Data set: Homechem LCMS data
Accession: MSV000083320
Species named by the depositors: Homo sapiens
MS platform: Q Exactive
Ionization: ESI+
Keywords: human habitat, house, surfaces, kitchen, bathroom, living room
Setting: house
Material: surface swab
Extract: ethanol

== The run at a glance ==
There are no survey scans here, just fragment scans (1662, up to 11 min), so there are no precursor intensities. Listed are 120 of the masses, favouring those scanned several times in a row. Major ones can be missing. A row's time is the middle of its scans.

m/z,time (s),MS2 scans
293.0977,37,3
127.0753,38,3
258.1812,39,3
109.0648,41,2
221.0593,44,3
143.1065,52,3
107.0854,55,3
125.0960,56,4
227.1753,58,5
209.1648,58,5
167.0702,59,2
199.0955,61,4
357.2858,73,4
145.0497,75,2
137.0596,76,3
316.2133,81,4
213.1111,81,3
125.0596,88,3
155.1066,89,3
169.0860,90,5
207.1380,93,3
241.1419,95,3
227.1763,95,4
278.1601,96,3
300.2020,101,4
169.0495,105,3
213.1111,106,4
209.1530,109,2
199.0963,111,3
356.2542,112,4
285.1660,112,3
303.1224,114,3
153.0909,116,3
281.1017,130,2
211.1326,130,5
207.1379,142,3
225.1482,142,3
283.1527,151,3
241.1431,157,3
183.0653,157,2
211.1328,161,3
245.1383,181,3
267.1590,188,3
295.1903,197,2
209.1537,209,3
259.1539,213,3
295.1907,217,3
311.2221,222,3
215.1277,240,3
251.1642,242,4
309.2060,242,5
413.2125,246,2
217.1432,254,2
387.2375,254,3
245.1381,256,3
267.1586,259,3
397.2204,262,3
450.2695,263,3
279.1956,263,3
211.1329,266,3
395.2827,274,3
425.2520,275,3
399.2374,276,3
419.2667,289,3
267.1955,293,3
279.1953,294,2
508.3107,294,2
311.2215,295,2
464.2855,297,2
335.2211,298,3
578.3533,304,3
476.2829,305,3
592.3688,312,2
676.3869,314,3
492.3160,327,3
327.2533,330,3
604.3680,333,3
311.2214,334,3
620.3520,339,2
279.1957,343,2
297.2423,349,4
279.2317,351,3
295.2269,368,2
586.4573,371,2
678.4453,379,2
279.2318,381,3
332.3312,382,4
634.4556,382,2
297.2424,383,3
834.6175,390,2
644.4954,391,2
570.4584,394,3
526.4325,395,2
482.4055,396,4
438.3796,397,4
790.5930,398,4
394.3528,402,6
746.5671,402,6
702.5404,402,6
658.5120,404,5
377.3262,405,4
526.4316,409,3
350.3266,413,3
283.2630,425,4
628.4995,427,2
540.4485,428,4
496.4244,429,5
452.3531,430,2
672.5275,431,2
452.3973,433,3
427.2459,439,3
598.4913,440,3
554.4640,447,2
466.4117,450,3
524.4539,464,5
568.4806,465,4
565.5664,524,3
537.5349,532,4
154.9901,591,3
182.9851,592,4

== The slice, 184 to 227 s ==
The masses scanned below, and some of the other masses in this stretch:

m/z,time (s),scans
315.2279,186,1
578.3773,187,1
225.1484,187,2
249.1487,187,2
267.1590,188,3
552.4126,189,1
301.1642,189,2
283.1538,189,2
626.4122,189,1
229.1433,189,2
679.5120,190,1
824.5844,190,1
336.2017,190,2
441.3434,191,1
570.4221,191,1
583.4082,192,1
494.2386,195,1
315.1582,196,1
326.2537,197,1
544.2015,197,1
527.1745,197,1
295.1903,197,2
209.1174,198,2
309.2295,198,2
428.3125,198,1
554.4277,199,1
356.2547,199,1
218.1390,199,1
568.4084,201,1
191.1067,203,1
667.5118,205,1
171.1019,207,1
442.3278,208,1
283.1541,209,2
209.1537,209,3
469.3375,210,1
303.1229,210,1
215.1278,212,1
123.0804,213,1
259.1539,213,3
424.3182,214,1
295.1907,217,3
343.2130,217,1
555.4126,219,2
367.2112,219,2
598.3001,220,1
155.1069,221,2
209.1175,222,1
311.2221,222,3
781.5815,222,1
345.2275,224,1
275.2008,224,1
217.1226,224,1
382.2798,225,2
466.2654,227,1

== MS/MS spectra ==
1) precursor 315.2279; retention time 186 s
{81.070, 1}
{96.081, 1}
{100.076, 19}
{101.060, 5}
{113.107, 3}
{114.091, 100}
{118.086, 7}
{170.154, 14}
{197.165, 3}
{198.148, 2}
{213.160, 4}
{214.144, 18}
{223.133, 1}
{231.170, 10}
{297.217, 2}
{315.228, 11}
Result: Likely formula C16H30N2O4 ([M+H]+, ion C16H31N2O4+). Likely class: Fatty Acyls.
Assigned peaks: 100.076 C5H10NO+ | 101.060 C5H9O2+ | 114.091 C6H12NO+ | 118.086 C5H12NO2+ | 170.154 C10H20NO+ | 213.160 C11H21N2O2+ | 214.144 C11H20NO3+ | 231.170 C11H23N2O3+ (C5H8O lost) | 315.228 C16H31N2O4+ precursor

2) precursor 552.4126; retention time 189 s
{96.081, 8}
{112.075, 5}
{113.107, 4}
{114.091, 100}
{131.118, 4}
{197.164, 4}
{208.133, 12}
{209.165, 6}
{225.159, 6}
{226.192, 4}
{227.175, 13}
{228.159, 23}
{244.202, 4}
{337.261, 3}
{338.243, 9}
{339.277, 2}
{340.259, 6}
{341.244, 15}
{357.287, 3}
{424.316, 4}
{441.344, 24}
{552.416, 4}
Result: Ion formula C29H54N5O5+; adduct and structure open. This ion alone may not settle the call.
Assigned peaks: 96.081 C6H10N+ | 112.075 C6H10NO+ | 114.091 C6H12NO+ | 208.133 C12H18NO2+ | 209.165 C12H21N2O+ | 225.159 C12H21N2O2+ | 227.175 C12H23N2O2+ | 228.159 C12H22NO3+ | 244.202 C12H26N3O2+ | 338.243 C18H32N3O3+ | 340.259 C18H34N3O3+ | 341.244 C18H33N2O4+ | 441.344 C23H45N4O4+ | 552.416 C29H54N5O5+ precursor

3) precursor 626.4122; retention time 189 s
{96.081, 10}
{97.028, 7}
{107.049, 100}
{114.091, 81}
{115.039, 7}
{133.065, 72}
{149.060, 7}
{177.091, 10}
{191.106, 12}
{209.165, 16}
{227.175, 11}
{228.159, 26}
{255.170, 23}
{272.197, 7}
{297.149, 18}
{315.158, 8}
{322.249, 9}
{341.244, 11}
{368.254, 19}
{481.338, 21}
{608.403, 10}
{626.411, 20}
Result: By mass alone: 115.039 C5H7O3+, 114.091 C6H12NO+, 107.049 C7H7O+, 97.028 C5H5O2+, 96.081 C6H10N+. Formula: undetermined. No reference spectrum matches.

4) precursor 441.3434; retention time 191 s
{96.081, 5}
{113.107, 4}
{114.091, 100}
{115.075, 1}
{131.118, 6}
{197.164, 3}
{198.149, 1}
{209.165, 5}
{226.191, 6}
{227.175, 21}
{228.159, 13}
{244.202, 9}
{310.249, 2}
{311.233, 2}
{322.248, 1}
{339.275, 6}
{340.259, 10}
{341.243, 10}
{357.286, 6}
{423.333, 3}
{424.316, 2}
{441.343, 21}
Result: Best ion formula, uncertain: C23H45N4O4+.
Assigned peaks: 96.081 C6H10N+ | 114.091 C6H12NO+ | 131.118 C6H15N2O+ | 209.165 C12H21N2O+ | 226.191 C12H24N3O+ | 227.175 C12H23N2O2+ | 228.159 C12H22NO3+ | 244.202 C12H26N3O2+ | 339.275 C18H35N4O2+ | 340.259 C18H34N3O3+ | 341.243 C18H33N2O4+ | 357.286 C18H37N4O3+ (C5H8O lost) | 441.343 C23H45N4O4+ precursor

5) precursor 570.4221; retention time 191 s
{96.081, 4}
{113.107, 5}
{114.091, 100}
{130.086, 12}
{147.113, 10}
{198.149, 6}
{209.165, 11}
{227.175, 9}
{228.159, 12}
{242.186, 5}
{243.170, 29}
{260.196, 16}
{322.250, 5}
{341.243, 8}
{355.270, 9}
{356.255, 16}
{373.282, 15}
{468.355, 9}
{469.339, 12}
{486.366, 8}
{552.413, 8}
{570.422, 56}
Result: Likely formula C29H55N5O6 ([M+H]+, ion C29H56N5O6+). Likely class: Carboxylic acids and derivatives.
Assigned peaks: 96.081 C6H10N+ | 113.107 C6H13N2+ | 114.091 C6H12NO+ | 130.086 C6H12NO2+ | 147.113 C6H15N2O2+ | 198.149 C11H20NO2+ | 209.165 C12H21N2O+ | 227.175 C12H23N2O2+ | 228.159 C12H22NO3+ | 242.186 C12H24N3O2+ | 243.170 C12H23N2O3+ | 260.196 C12H26N3O3+ | 341.243 C18H33N2O4+ | 355.270 C18H35N4O3+ | 356.255 C18H34N3O4+ | 373.282 C18H37N4O4+ | 468.355 C24H46N5O4+ | 469.339 C24H45N4O5+ | 486.366 C24H48N5O5+ (C5H8O lost) | 552.413 C29H54N5O5+ (H2O lost) | 570.422 C29H56N5O6+ precursor

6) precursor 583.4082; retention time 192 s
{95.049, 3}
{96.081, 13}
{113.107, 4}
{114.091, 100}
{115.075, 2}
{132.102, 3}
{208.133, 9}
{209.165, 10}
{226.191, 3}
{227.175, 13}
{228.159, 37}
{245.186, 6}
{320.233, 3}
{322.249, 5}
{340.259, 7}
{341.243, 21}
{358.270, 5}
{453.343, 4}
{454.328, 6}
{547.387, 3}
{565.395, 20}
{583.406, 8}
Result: Likely formula C30H54N4O7 ([M+H]+, ion C30H55N4O7+).
Assigned peaks: 96.081 C6H10N+ | 114.091 C6H12NO+ | 208.133 C12H18NO2+ | 209.165 C12H21N2O+ | 227.175 C12H23N2O2+ | 228.159 C12H22NO3+ | 245.186 C12H25N2O3+ | 322.249 C18H32N3O2+ | 340.259 C18H34N3O3+ | 341.243 C18H33N2O4+ | 358.270 C18H36N3O4+ | 454.328 C24H44N3O5+ | 565.395 C30H53N4O6+ (H2O lost) | 583.406 C30H55N4O7+ precursor

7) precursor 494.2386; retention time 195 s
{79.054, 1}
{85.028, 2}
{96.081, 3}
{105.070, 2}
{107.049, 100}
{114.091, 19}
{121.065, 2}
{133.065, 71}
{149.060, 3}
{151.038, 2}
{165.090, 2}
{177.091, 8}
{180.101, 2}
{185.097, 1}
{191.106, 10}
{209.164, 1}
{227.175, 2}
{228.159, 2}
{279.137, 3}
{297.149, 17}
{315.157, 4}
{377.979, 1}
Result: Ion formula C25H36NO9+; adduct and structure open. Likely class: Diarylheptanoids.
Assigned peaks: 107.049 C7H7O+ | 133.065 C9H9O+ | 177.091 C11H13O2+ | 191.106 C12H15O2+ | 297.149 C19H21O3+

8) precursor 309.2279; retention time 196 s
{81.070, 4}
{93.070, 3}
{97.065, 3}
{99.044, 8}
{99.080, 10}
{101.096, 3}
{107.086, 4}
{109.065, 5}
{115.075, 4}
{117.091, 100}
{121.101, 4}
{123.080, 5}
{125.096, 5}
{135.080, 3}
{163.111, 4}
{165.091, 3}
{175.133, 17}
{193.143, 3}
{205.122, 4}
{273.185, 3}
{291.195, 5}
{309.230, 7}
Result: Likely formula C15H32O6 ([M+H]+, ion C15H33O6+). Likely class: Organooxygen compounds.
Chance of each structure for C15H32O6 [M+H]+: OCCCOCCCOCCCOCCCOCCCO 9% | PPG (5), CC(O)COC(C)COC(C)COC(C)COC(C)CO 5% | not listed 86%
Assigned peaks: 81.070 C6H9+ | 99.044 C5H7O2+ | 99.080 C6H11O+ | 107.086 C8H11+ | 109.065 C7H9O+ | 115.075 C6H11O2+ | 117.091 C6H13O2+ | 123.080 C8H11O+ | 175.133 C9H19O3+ | 309.230 C15H33O6+ precursor

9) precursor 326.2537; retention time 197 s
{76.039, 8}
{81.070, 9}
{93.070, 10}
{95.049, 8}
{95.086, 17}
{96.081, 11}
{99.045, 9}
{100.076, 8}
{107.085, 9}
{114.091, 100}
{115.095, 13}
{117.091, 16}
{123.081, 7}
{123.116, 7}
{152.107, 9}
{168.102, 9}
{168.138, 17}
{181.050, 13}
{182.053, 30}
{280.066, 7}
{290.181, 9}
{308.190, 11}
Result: Ion formula C15H36NO6+; adduct and structure open. This ion alone may not settle the call.
Assigned peaks: 81.070 C6H9+ | 93.070 C7H9+ | 95.049 C6H7O+ | 95.086 C7H11+ | 99.045 C5H7O2+ | 107.085 C8H11+ | 117.091 C6H13O2+ | 123.081 C8H11O+ | 123.116 C9H15+ | 152.107 C9H14NO+ | 168.102 C9H14NO2+ | 168.138 C10H18NO+

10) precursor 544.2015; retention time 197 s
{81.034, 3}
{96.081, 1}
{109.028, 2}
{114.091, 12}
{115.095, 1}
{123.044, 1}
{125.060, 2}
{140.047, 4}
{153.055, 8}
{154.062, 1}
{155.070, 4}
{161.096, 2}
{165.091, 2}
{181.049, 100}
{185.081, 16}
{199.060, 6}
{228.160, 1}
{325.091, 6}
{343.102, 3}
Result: [M+NH4]+ of C24H30O13; a weak lead is COc1cc(C(=O)OCC2OC(Oc3cc(OC)c(OC)c(OC)c3)C(O)C(O)C2O)cc(OC)c1O or something close to it. Likely class: Tannins.
Chance of each structure for C24H30O13 [M+NH4]+: COc1cc(C(=O)OCC2OC(Oc3cc(OC)c(OC)c(OC)c3)C(O)C(O)C2O)cc(OC)c1O 38% | not listed 62%
Assigned peaks: 153.055 C8H9O3+ | 181.049 C9H9O4+ | 185.081 C9H13O4+ | 199.060 C9H11O5+ | 325.091 C15H17O8+

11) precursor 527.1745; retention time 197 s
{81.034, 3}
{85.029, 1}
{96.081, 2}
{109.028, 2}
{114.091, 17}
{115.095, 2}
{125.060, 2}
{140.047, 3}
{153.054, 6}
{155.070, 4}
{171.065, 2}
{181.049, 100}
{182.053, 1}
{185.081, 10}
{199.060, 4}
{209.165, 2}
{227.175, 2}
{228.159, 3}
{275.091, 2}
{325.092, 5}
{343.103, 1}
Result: Appears at about the same time as scan 10, and the two masses fit one molecule, C24H30O13, as [M+NH4]+ there and [M+H]+ here. [M+H]+ of C24H30O13; a weak lead is COc1cc(C(=O)OCC2OC(Oc3cc(OC)c(OC)c(OC)c3)C(O)C(O)C2O)cc(OC)c1O or something close to it. Likely class: Tannins.
Chance of each structure for C24H30O13 [M+H]+: COc1cc(C(=O)OCC2OC(Oc3cc(OC)c(OC)c(OC)c3)C(O)C(O)C2O)cc(OC)c1O 12% | COc1cc(OC)c(OC2OC(COC(=O)c3cc(OC)c(O)c(OC)c3)C(O)C(O)C2O)c(OC)c1 (in silico) 4% | not listed 84%
Assigned peaks: 153.054 C8H9O3+ | 155.070 C8H11O3+ | 181.049 C9H9O4+ | 185.081 C9H13O4+ | 199.060 C9H11O5+ | 325.092 C15H17O8+

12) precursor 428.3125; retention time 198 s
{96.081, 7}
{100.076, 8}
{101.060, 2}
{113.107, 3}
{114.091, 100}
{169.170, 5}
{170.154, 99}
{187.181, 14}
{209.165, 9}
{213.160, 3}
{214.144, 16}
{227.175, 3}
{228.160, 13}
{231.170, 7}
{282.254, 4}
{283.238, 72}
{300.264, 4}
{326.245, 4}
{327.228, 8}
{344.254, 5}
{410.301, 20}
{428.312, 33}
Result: Likely formula C22H41N3O5 ([M+H]+, ion C22H42N3O5+). Likely class: Fatty Acyls.
Assigned peaks: 96.081 C6H10N+ | 100.076 C5H10NO+ | 114.091 C6H12NO+ | 169.170 C10H21N2+ | 170.154 C10H20NO+ | 187.181 C10H23N2O+ | 209.165 C12H21N2O+ | 214.144 C11H20NO3+ | 228.160 C12H22NO3+ | 231.170 C11H23N2O3+ | 282.254 C16H32N3O+ | 283.238 C16H31N2O2+ | 300.264 C16H34N3O2+ | 327.228 C17H31N2O4+ | 344.254 C17H34N3O4+ (C5H8O lost) | 410.301 C22H40N3O4+ (H2O lost) | 428.312 C22H42N3O5+ precursor

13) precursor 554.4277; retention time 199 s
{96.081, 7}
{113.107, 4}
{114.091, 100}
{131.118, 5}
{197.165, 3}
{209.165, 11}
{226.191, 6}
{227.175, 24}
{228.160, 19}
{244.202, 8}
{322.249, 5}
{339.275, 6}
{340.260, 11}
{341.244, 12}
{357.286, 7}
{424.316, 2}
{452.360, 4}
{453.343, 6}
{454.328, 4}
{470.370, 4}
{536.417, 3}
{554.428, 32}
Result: Likely formula C29H55N5O5 ([M+H]+, ion C29H56N5O5+).
Assigned peaks: 96.081 C6H10N+ | 113.107 C6H13N2+ | 114.091 C6H12NO+ | 131.118 C6H15N2O+ | 209.165 C12H21N2O+ | 226.191 C12H24N3O+ | 227.175 C12H23N2O2+ | 228.160 C12H22NO3+ | 244.202 C12H26N3O2+ | 322.249 C18H32N3O2+ | 339.275 C18H35N4O2+ | 340.260 C18H34N3O3+ | 341.244 C18H33N2O4+ | 357.286 C18H37N4O3+ | 452.360 C24H46N5O3+ | 453.343 C24H45N4O4+ | 554.428 C29H56N5O5+ precursor

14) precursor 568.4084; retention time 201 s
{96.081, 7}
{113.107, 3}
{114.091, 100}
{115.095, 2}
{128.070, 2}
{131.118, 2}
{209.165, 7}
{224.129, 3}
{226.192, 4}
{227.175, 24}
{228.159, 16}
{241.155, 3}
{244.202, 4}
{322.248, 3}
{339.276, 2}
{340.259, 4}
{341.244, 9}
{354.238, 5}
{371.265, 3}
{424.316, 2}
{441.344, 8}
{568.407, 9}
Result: By mass alone: 114.091 C6H12NO+, 96.081 C6H10N+. Formula: undetermined. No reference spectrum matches.

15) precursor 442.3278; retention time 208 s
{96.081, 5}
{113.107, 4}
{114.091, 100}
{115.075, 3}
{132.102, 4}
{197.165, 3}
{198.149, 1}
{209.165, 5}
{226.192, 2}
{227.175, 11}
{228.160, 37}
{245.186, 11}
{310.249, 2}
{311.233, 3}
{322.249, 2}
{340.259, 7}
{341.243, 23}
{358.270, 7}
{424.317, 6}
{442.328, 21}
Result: Likely formula C23H43N3O5 ([M+H]+, ion C23H44N3O5+).
Assigned peaks: 96.081 C6H10N+ | 114.091 C6H12NO+ | 209.165 C12H21N2O+ | 227.175 C12H23N2O2+ | 228.160 C12H22NO3+ | 245.186 C12H25N2O3+ | 340.259 C18H34N3O3+ | 341.243 C18H33N2O4+ | 358.270 C18H36N3O4+ (C5H8O lost) | 424.317 C23H42N3O4+ (H2O lost) | 442.328 C23H44N3O5+ precursor

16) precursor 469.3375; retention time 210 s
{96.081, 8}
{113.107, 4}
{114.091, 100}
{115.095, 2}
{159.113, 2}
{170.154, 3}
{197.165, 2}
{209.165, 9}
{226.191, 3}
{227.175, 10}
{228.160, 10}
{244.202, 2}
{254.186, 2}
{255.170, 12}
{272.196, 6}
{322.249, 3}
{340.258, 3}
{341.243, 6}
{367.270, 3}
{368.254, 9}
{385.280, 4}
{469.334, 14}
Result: Likely formula C24H44N4O5 ([M+H]+, ion C24H45N4O5+). Likely class: Fatty Acyls.
Chance of each structure for C24H44N4O5 [M+H]+: CC(=O)CCCC(=O)NCCCCCC(=O)NCCCCCC(=O)NCCCCCC(N)=O (in silico) 12% | not listed 88%
Assigned peaks: 96.081 C6H10N+ | 114.091 C6H12NO+ | 209.165 C12H21N2O+ | 227.175 C12H23N2O2+ | 228.160 C12H22NO3+ | 255.170 C13H23N2O3+ | 272.196 C13H26N3O3+ | 341.243 C18H33N2O4+ | 368.254 C19H34N3O4+ | 385.280 C19H37N4O4+ (C5H8O lost) | 469.334 C24H45N4O5+ precursor

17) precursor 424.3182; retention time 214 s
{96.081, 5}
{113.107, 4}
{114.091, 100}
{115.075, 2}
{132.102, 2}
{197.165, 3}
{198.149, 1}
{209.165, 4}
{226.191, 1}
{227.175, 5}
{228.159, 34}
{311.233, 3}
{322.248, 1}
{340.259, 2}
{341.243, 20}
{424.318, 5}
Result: By mass alone: 114.091 C6H12NO+, 96.081 C6H10N+. Tentative formulas, best first: C23H42N3O4+ 0.34; C21H47NO5P+ 0.33. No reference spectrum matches.

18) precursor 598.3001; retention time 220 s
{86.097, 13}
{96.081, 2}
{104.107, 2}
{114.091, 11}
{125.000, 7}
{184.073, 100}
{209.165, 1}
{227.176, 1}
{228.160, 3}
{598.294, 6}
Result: By mass alone: 114.091 C6H12NO+, 86.097 C5H12N+. Formula: undetermined. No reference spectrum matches.

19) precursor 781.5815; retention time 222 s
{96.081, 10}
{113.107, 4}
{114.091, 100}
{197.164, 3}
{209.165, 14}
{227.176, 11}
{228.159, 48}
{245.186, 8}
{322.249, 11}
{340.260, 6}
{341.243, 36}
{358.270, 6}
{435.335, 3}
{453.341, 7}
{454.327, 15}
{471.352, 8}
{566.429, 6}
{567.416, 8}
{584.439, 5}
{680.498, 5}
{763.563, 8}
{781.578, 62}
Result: By mass alone: 114.091 C6H12NO+, 96.081 C6H10N+. Formula: undetermined. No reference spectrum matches.

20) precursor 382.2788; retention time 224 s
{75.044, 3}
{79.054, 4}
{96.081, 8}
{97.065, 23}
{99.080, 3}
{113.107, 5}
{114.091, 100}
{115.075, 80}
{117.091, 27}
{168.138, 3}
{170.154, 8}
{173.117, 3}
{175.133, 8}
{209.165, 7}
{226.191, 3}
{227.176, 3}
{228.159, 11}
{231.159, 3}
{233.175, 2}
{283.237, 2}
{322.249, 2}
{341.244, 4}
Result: Ion formula C18H40NO7+; adduct and structure open. This scan alone may not settle the call.
Assigned peaks: 97.065 C6H9O+ | 115.075 C6H11O2+ | 117.091 C6H13O2+ | 170.154 C10H20NO+ | 175.133 C9H19O3+

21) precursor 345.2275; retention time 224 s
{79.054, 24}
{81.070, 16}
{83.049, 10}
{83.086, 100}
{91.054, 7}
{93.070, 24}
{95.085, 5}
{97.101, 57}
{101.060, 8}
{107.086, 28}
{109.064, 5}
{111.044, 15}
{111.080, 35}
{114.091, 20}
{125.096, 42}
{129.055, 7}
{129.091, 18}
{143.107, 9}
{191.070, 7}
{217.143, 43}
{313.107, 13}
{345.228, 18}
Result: Best ion formula, uncertain: C18H33O6+.
Assigned peaks: 79.054 C6H7+ | 81.070 C6H9+ | 83.049 C5H7O+ | 83.086 C6H11+ | 91.054 C7H7+ | 93.070 C7H9+ | 95.085 C7H11+ | 97.101 C7H13+ | 101.060 C5H9O2+ | 107.086 C8H11+ | 109.064 C7H9O+ | 111.044 C6H7O2+ | 111.080 C7H11O+ | 129.055 C6H9O3+ | 129.091 C7H13O2+ | 143.107 C8H15O2+ | 217.143 C11H21O4+ | 345.228 C18H33O6+ precursor

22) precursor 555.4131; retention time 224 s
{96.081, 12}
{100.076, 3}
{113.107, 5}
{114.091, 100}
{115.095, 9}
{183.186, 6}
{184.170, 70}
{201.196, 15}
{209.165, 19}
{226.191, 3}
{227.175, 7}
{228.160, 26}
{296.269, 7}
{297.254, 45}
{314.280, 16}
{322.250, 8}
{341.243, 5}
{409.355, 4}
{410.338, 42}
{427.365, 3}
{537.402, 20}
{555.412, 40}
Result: Likely formula C29H54N4O6 ([M+H]+, ion C29H55N4O6+). This scan alone may not settle the call.
Chance of each structure for C29H54N4O6 [M+H]+: CCCCC(=O)NCCCCCC(=O)NCCCCCC(=O)NCCCCCC(=O)NCCCCCC(=O)O (in silico) 11% | not listed 89%
Assigned peaks: 96.081 C6H10N+ | 113.107 C6H13N2+ | 114.091 C6H12NO+ | 183.186 C11H23N2+ | 184.170 C11H22NO+ | 201.196 C11H25N2O+ | 209.165 C12H21N2O+ | 227.175 C12H23N2O2+ | 228.160 C12H22NO3+ | 296.269 C17H34N3O+ | 297.254 C17H33N2O2+ | 314.280 C17H36N3O2+ | 322.250 C18H32N3O2+ | 341.243 C18H33N2O4+ | 410.338 C23H44N3O3+ | 537.402 C29H53N4O5+ (H2O lost) | 555.412 C29H55N4O6+ precursor

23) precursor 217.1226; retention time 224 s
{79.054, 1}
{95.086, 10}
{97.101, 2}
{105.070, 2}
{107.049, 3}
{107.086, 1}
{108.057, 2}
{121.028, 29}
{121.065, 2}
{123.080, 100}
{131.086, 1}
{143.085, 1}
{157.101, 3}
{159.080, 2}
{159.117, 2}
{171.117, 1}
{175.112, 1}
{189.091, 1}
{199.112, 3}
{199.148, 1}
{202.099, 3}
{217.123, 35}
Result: Ion formula C14H17O2+; adduct and structure open.
Assigned peaks: 95.086 C7H11+ | 121.028 C7H5O2+ (C7H12 lost) | 123.080 C8H11O+ (C6H6O lost) | 217.123 C14H17O2+ precursor

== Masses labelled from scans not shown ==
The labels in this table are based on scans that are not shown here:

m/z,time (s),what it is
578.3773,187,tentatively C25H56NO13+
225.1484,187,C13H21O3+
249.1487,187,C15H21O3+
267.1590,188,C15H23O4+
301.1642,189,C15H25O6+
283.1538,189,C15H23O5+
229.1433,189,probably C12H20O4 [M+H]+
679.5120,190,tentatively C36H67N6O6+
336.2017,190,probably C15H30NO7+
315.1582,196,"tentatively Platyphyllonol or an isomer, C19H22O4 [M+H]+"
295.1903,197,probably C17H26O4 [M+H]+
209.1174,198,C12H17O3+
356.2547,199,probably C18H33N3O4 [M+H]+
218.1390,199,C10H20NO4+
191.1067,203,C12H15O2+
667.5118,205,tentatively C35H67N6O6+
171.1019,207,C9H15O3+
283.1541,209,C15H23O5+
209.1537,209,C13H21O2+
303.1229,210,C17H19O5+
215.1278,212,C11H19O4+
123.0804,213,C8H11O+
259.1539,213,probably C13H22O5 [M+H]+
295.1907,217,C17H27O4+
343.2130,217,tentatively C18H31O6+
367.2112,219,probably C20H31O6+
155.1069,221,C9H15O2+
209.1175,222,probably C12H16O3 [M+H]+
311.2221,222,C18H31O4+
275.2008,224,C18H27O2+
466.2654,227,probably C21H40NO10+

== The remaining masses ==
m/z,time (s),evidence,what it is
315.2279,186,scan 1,probably C16H30N2O4 [M+H]+
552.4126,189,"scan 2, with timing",probably [M+H-H2O]+ of the molecule that gives 570.4221 (C29H55N5O6)
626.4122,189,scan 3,not assigned
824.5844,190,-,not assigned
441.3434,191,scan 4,tentatively C23H45N4O4+
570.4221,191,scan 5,probably C29H55N5O6 [M+H]+
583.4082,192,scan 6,probably C30H54N4O7 [M+H]+
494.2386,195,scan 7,C25H36NO9+
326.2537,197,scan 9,probably C15H36NO6+
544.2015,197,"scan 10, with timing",probably [M+NH4]+ of the molecule that gives 527.1745 (C24H30O13)
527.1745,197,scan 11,"tentatively COc1cc(C(=O)OCC2OC(Oc3cc(OC)c(OC)c(OC)c3)C(O)C(O)C2O)cc(OC)c1O or an isomer, C24H30O13 [M+H]+"
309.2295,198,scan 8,probably C15H32O6 [M+H]+
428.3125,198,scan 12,probably C22H41N3O5 [M+H]+
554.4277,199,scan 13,probably C29H55N5O5 [M+H]+
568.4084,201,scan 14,not assigned
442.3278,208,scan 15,probably C23H43N3O5 [M+H]+
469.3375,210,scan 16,probably C24H44N4O5 [M+H]+
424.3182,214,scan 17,not assigned
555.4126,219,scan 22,probably C29H54N4O6 [M+H]+
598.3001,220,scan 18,not assigned
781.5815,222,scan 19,not assigned
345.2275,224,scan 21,tentatively C18H33O6+
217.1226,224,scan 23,C14H17O2+
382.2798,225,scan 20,probably C18H40NO7+

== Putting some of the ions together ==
- At 191 s, 2 masses probably come from one molecule, C29H55N5O6: 570.4221 [M+H]+ and 552.4126 [M+H-H2O]+.
- At 197 s, 2 masses probably come from one molecule, tentatively COc1cc(C(=O)OCC2OC(Oc3cc(OC)c(OC)c(OC)c3)C(O)C(O)C2O)cc(OC)c1O or an isomer (C24H30O13): 527.1745 [M+H]+ and 544.2015 [M+NH4]+.